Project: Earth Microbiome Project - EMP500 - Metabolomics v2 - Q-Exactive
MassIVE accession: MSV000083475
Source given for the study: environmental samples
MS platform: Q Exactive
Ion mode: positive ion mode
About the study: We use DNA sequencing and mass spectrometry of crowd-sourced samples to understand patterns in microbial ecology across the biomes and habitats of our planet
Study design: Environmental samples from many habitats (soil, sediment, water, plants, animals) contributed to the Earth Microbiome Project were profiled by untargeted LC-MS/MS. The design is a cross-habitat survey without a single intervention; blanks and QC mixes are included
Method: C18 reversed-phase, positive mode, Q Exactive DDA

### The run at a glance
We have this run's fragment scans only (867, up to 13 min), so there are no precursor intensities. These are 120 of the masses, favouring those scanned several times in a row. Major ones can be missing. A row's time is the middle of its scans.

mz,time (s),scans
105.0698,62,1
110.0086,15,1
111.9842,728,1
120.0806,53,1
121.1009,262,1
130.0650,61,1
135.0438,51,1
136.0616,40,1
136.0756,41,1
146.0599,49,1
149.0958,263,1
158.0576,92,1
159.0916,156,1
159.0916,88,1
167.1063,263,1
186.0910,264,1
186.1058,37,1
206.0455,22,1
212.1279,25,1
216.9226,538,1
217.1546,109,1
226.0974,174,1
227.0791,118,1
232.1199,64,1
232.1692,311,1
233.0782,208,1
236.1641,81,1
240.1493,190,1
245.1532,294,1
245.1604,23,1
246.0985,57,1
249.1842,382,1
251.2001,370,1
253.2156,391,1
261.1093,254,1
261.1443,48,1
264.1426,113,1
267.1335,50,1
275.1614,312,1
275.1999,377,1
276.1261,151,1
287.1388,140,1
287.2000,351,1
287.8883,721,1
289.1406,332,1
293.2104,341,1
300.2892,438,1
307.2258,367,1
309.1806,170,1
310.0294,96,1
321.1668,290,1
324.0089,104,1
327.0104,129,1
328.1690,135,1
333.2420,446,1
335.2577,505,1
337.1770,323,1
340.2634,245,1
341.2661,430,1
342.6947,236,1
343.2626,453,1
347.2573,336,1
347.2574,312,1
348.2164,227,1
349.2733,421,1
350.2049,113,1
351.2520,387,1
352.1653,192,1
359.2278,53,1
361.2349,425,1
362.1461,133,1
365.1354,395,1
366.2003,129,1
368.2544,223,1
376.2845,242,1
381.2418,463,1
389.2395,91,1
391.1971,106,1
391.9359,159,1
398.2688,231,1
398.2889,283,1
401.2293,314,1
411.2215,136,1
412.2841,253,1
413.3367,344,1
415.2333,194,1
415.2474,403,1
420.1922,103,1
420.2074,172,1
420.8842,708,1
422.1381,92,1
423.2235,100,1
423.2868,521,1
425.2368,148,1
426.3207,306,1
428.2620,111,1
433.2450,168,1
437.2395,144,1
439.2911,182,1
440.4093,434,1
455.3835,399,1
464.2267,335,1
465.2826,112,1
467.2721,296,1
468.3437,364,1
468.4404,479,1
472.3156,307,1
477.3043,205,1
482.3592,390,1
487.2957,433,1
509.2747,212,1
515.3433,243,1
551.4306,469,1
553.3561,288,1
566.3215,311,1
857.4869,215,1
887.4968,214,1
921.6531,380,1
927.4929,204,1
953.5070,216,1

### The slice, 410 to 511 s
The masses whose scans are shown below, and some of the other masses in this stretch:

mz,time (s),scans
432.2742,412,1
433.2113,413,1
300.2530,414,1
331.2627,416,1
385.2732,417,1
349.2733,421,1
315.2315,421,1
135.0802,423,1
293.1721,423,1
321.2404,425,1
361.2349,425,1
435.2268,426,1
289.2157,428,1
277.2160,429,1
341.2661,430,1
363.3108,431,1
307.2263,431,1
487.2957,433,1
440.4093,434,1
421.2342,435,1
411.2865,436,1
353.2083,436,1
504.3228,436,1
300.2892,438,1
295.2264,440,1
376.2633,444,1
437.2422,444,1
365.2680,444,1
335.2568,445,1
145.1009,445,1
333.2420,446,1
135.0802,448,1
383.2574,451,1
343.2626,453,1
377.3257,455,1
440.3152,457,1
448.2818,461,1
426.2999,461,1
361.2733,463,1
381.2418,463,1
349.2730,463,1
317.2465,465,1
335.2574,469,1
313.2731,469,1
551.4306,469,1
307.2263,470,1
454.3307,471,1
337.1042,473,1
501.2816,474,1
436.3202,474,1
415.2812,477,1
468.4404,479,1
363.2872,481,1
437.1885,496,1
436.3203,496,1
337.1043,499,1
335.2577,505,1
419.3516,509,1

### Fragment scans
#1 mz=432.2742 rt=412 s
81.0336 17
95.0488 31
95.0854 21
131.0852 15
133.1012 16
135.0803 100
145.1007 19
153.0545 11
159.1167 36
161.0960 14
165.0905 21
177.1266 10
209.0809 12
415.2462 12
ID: Ion formula C25H38NO5+; adduct and structure open. (p = 0.99)

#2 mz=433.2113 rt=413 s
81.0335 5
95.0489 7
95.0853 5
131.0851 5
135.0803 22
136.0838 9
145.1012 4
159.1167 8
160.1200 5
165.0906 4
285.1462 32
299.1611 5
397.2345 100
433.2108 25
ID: Mass differences fit HCl to 397.2345. Assigned ions: 397.2345 C23H34NaO4+, 285.1462 C16H22NaO3+, 159.1167 C12H15+, 135.0803 C9H11O+, 131.0851 C10H11+, 95.0489 C6H7O+. Likely formula C23H35ClO4 ([M+Na]+, ion C23H35ClNaO4+). (p = 0.74)

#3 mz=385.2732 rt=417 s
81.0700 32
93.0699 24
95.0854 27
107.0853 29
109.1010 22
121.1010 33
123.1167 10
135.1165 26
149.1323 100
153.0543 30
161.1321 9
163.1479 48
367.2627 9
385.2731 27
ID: Ion formula C25H37O3+; adduct and structure open. (p = 1.00)

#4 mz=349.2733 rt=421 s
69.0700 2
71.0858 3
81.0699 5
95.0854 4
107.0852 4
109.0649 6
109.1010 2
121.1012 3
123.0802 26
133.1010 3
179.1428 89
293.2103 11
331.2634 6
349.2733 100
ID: Ion formula C22H37O3+; adduct and structure open. (p = 0.99)

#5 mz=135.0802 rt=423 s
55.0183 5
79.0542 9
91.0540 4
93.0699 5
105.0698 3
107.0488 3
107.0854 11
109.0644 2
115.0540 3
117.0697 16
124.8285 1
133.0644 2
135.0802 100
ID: Fragment formulas: 117.0697 C9H9+, 107.0854 C8H11+, 93.0699 C7H9+, 79.0542 C6H7+. Ion formula C9H11O+; adduct and structure open. (p = 1.00).
Possible structures for C9H12O2 [M+H-H2O]+ (probability):
- 3a-hydroxy-5,6,7,7a-tetrahydro-4H-inden-1-one, O=C1C=CC2(O)CCCCC12: 4%
- 7-hydroxy-3a,4,5,6,7,7a-hexahydroinden-1-one, O=C1C=CC2CCCC(O)C12: 3%
- 3-(cyclohexen-1-yl)prop-2-enoic acid, O=C(O)C=CC1=CCCCC1: 3%
- other: 90%

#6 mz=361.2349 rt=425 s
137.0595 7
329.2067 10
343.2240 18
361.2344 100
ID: Assigned product ions: 343.2240 C20H32NaO3+, 137.0595 C8H9O2+. Ion formula C20H34NaO4+; adduct and structure open. (p = 0.98)

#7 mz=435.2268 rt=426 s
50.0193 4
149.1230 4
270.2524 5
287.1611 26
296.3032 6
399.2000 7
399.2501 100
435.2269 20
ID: Mass differences fit HCl to 399.2501. No formula scored well. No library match.

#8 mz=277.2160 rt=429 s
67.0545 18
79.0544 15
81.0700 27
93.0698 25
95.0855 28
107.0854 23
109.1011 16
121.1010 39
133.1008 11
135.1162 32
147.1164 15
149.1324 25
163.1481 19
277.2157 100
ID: Assigned product ions: 135.1162 C10H15+, 121.1010 C9H13+. Ion formula C18H29O2+; adduct and structure open. (p = 1.00)

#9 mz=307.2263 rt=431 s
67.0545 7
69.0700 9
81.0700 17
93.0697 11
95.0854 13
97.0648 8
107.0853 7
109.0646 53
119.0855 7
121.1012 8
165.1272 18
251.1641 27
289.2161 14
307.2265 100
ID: Fragment formulas: 165.1272 C11H17O+, 109.0646 C7H9O+. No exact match. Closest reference: FA 18:3;O2 ([M+H-H2O]+ 293.2111), shifted by +14.0157 (+CH2). That gives C19H31O3+. The link is tentative.

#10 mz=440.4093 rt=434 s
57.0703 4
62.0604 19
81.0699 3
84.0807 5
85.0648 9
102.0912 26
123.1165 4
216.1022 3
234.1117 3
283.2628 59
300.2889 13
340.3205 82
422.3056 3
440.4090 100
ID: Fragments: 340.3205 C21H42NO2+, 283.2628 C18H35O2+, 102.0912 C5H12NO+. Likely formula C27H53NO3 ([M+H]+, ion C27H54NO3+). (p = 0.98).
Possible structures for C27H53NO3 [M+H]+ (probability):
- CCCCCCCCCCCCCCCC(=O)OCCN1C(C)(C)CC(O)CC1(C)C (in silico): 20%
- other: 80%

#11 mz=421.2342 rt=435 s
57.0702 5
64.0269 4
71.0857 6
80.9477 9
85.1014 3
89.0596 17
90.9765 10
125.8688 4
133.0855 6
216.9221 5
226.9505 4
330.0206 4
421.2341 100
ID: Ion formula C25H34NaO4+; adduct and structure open. Another ion of the same compound would help confirm this.

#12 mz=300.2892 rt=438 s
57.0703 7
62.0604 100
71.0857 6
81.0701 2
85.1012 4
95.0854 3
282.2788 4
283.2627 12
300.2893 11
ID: Fragments: 283.2627 C18H35O2+, 62.0604 C2H8NO+. C18H37NO2, seen as [M+H]+. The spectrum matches Palmitoylethanolamide, CCCCCCCCCCCCCCCC(=O)NCCO (MSI level 2). Chain, branch and double-bond positions are not determined.

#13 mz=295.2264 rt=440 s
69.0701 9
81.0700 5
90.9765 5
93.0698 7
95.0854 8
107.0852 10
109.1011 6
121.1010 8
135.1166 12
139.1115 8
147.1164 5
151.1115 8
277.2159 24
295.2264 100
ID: Peaks explained: 277.2159 C18H29O2+, 135.1166 C10H15+, 107.0852 C8H11+. Likely formula C18H30O3 ([M+H]+, ion C18H31O3+). (p = 0.82).
Possible structures for C18H30O3 [M+H]+ (probability):
- CCCc1oc(CCCCCCCCC(=O)O)c(C)c1C: 40%
- etheroleic acid, CCCCC=COC=CC=CCCCCCCCC(=O)O: 4%
- other: 56%

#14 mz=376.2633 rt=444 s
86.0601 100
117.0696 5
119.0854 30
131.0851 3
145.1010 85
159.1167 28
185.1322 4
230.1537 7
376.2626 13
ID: Fragments: 145.1010 C11H13+, 119.0854 C9H11+, 86.0601 C4H8NO+. Best ion formula, uncertain: C26H34NO+. (p = 0.58)

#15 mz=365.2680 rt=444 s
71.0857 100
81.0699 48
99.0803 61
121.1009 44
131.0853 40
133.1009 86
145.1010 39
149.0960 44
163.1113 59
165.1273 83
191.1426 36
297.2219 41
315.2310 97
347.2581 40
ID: Peaks explained: 315.2310 C21H31O2+, 165.1273 C11H17O+, 163.1113 C11H15O+, 133.1009 C10H13+, 99.0803 C6H11O+, 71.0857 C5H11+. Ion formula C22H37O4+; adduct and structure open. (p = 0.99)

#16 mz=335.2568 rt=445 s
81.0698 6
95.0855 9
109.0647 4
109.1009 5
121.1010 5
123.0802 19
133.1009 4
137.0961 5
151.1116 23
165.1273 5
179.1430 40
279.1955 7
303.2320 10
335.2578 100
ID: Assigned product ions: 303.2320 C20H31O2+, 179.1430 C12H19O+, 151.1116 C10H15O+, 123.0802 C8H11O+. Ion formula C21H35O3+; adduct and structure open. (p = 1.00)

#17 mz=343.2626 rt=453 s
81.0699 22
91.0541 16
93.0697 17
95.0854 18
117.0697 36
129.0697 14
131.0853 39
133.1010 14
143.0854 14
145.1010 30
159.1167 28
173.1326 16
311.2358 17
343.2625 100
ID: Fragments: 159.1167 C12H15+, 145.1010 C11H13+, 131.0853 C10H11+, 117.0697 C9H9+. Ion formula C23H35O2+; adduct and structure open. (p = 1.00)

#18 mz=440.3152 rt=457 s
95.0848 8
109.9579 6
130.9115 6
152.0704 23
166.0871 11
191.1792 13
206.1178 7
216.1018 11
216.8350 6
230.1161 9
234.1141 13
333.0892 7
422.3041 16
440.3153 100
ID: Fragment formulas: 422.3041 C28H40NO2+, 152.0704 C8H10NO2+. Ion formula C28H42NO3+; adduct and structure open. (p = 0.96).
Possible structures for C28H41NO3 [M+H]+ (probability):
- COc1cccc(C=NCC2(O)CCC3C4CCC5CCCCC5(C)C4CCC32C)c1O: 13%
- other: 87%

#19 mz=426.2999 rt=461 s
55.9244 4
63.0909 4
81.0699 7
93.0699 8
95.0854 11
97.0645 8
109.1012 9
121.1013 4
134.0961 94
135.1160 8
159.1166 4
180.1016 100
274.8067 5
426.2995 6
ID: Assigned product ions: 180.1016 C10H14NO2+, 134.0961 C9H12N+, 109.1012 C8H13+, 97.0645 C6H9O+, 95.0854 C7H11+, 93.0699 C7H9+. Likely formula C27H39NO3 ([M+H]+, ion C27H40NO3+). (p = 0.88).
Possible structures for C27H39NO3 [M+H]+ (probability):
- Spongidepsin, C#CCCCC1CC(C)CCC(C)CC(C)C(=O)N(C)C(Cc2ccccc2)C(=O)O1: 44%
- other: 56%

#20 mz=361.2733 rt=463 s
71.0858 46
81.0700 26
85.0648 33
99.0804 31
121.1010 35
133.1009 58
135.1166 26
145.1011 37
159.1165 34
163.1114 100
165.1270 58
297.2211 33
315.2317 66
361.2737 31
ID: Assigned ions: 315.2317 C21H31O2+, 163.1114 C11H15O+. Ion formula C23H37O3+; adduct and structure open. (p = 0.99)

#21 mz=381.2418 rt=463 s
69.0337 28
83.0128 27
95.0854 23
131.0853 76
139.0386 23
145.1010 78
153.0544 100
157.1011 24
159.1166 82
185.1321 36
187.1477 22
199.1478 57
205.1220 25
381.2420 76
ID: Fragments: 159.1166 C12H15+, 153.0544 C8H9O3+. Ion formula C25H33O3+; adduct and structure open. (p = 1.00)

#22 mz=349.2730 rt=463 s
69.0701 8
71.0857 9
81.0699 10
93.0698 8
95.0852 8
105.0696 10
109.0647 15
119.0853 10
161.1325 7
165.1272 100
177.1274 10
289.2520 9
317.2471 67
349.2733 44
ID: Ion formula C22H37O3+; adduct and structure open. (p = 0.99)

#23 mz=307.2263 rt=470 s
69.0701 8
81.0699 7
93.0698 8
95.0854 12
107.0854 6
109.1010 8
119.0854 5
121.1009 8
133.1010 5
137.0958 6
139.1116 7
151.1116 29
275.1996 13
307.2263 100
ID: Assigned product ions: 275.1996 C18H27O2+, 151.1116 C10H15O+, 95.0854 C7H11+, 93.0698 C7H9+. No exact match. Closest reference: FA 18:3;O2 ([M+H-H2O]+ 293.2111), shifted by +14.0157 (+CH2). That gives C19H31O3+. Probably one more CH2 (methylated form or homolog); the site is not known. The formula is firmer than the structure.

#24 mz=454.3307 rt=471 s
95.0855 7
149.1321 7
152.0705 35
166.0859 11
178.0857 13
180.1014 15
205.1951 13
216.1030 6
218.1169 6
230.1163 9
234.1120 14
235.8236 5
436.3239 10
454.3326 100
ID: Assigned product ions: 180.1014 C10H14NO2+, 152.0705 C8H10NO2+. Ion formula C29H44NO3+; adduct and structure open. (p = 0.99)

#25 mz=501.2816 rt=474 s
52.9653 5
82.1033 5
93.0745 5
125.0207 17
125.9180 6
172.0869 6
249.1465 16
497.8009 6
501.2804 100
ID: Fragment formulas: 249.1465 C13H22NaO3+, 125.0207 C4H6NaO3+. Best ion formula, uncertain: C27H42NaO7+. (p = 0.65)

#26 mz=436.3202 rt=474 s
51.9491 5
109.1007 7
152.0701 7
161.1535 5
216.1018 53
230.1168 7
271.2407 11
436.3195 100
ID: Assigned product ions: 271.2407 C20H31+, 216.1018 C13H14NO2+. Best ion formula, uncertain: C29H42NO2+. (p = 0.51)

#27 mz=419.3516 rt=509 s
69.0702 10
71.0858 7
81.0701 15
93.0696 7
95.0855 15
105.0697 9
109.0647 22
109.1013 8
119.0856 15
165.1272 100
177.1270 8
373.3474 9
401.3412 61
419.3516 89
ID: Ion formula C27H47O3+; adduct and structure open. (p = 0.99)

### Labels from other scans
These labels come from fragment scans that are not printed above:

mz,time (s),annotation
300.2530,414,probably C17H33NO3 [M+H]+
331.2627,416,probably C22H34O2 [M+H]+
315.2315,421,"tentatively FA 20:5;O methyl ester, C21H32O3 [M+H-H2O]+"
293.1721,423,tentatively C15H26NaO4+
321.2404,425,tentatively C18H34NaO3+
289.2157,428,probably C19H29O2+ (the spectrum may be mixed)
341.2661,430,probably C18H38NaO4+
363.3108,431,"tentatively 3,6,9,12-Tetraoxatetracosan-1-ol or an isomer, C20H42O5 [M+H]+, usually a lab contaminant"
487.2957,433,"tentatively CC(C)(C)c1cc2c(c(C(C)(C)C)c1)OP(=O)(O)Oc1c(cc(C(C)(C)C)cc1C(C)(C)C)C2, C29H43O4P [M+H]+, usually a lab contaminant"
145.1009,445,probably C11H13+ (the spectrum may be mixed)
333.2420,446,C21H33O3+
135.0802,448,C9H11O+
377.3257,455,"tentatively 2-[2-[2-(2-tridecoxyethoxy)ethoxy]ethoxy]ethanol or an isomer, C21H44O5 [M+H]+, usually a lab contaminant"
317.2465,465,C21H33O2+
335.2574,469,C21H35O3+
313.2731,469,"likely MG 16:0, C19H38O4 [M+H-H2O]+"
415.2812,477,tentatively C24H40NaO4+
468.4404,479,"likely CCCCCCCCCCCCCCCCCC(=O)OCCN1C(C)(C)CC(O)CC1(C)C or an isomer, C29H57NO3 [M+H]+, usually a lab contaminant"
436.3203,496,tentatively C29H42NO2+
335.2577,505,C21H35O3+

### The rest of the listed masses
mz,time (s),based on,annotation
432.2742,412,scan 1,C25H38NO5+
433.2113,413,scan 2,probably C23H35ClO4 [M+Na]+
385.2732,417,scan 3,C25H37O3+
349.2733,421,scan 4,C22H37O3+
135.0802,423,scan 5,C9H11O+
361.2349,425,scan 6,C20H34NaO4+
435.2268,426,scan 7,unknown
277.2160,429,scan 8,C18H29O2+
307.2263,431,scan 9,C19H31O3+
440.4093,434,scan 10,probably C27H53NO3 [M+H]+
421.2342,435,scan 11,probably C25H34NaO4+
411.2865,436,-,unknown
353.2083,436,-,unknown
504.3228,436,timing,"probably [M+NH4]+ of the molecule that gives 487.2957 (C29H43O4P), usually a lab contaminant"
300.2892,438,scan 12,"putatively Palmitoylethanolamide or an isomer, C18H37NO2 [M+H]+"
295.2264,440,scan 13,probably C18H30O3 [M+H]+
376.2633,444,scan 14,tentatively C26H34NO+
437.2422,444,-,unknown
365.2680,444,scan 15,C22H37O4+
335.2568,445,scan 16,C21H35O3+
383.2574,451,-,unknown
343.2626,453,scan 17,C23H35O2+
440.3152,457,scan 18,C28H42NO3+
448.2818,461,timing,probably [M+Na]+ of the molecule that gives 426.2999 (C27H39NO3)
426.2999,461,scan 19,probably C27H39NO3 [M+H]+
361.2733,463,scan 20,C23H37O3+
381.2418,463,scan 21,C25H33O3+
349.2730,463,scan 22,C22H37O3+
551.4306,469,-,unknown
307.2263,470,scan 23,C19H31O3+
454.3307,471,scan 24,C29H44NO3+
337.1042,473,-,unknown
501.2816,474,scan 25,tentatively C27H42NaO7+
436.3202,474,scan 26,tentatively C29H42NO2+
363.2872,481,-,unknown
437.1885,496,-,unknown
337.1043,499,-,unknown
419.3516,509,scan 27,C27H47O3+

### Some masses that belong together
- At 433 s, 2 masses probably come from one molecule, tentatively CC(C)(C)c1cc2c(c(C(C)(C)C)c1)OP(=O)(O)Oc1c(cc(C(C)(C)C)cc1C(C)(C)C)C2 (C29H43O4P), usually a lab contaminant: 487.2957 [M+H]+ and 504.3228 [M+NH4]+.
- At 461 s, 2 masses probably come from one molecule, C27H39NO3: 426.2999 [M+H]+ and 448.2818 [M+Na]+.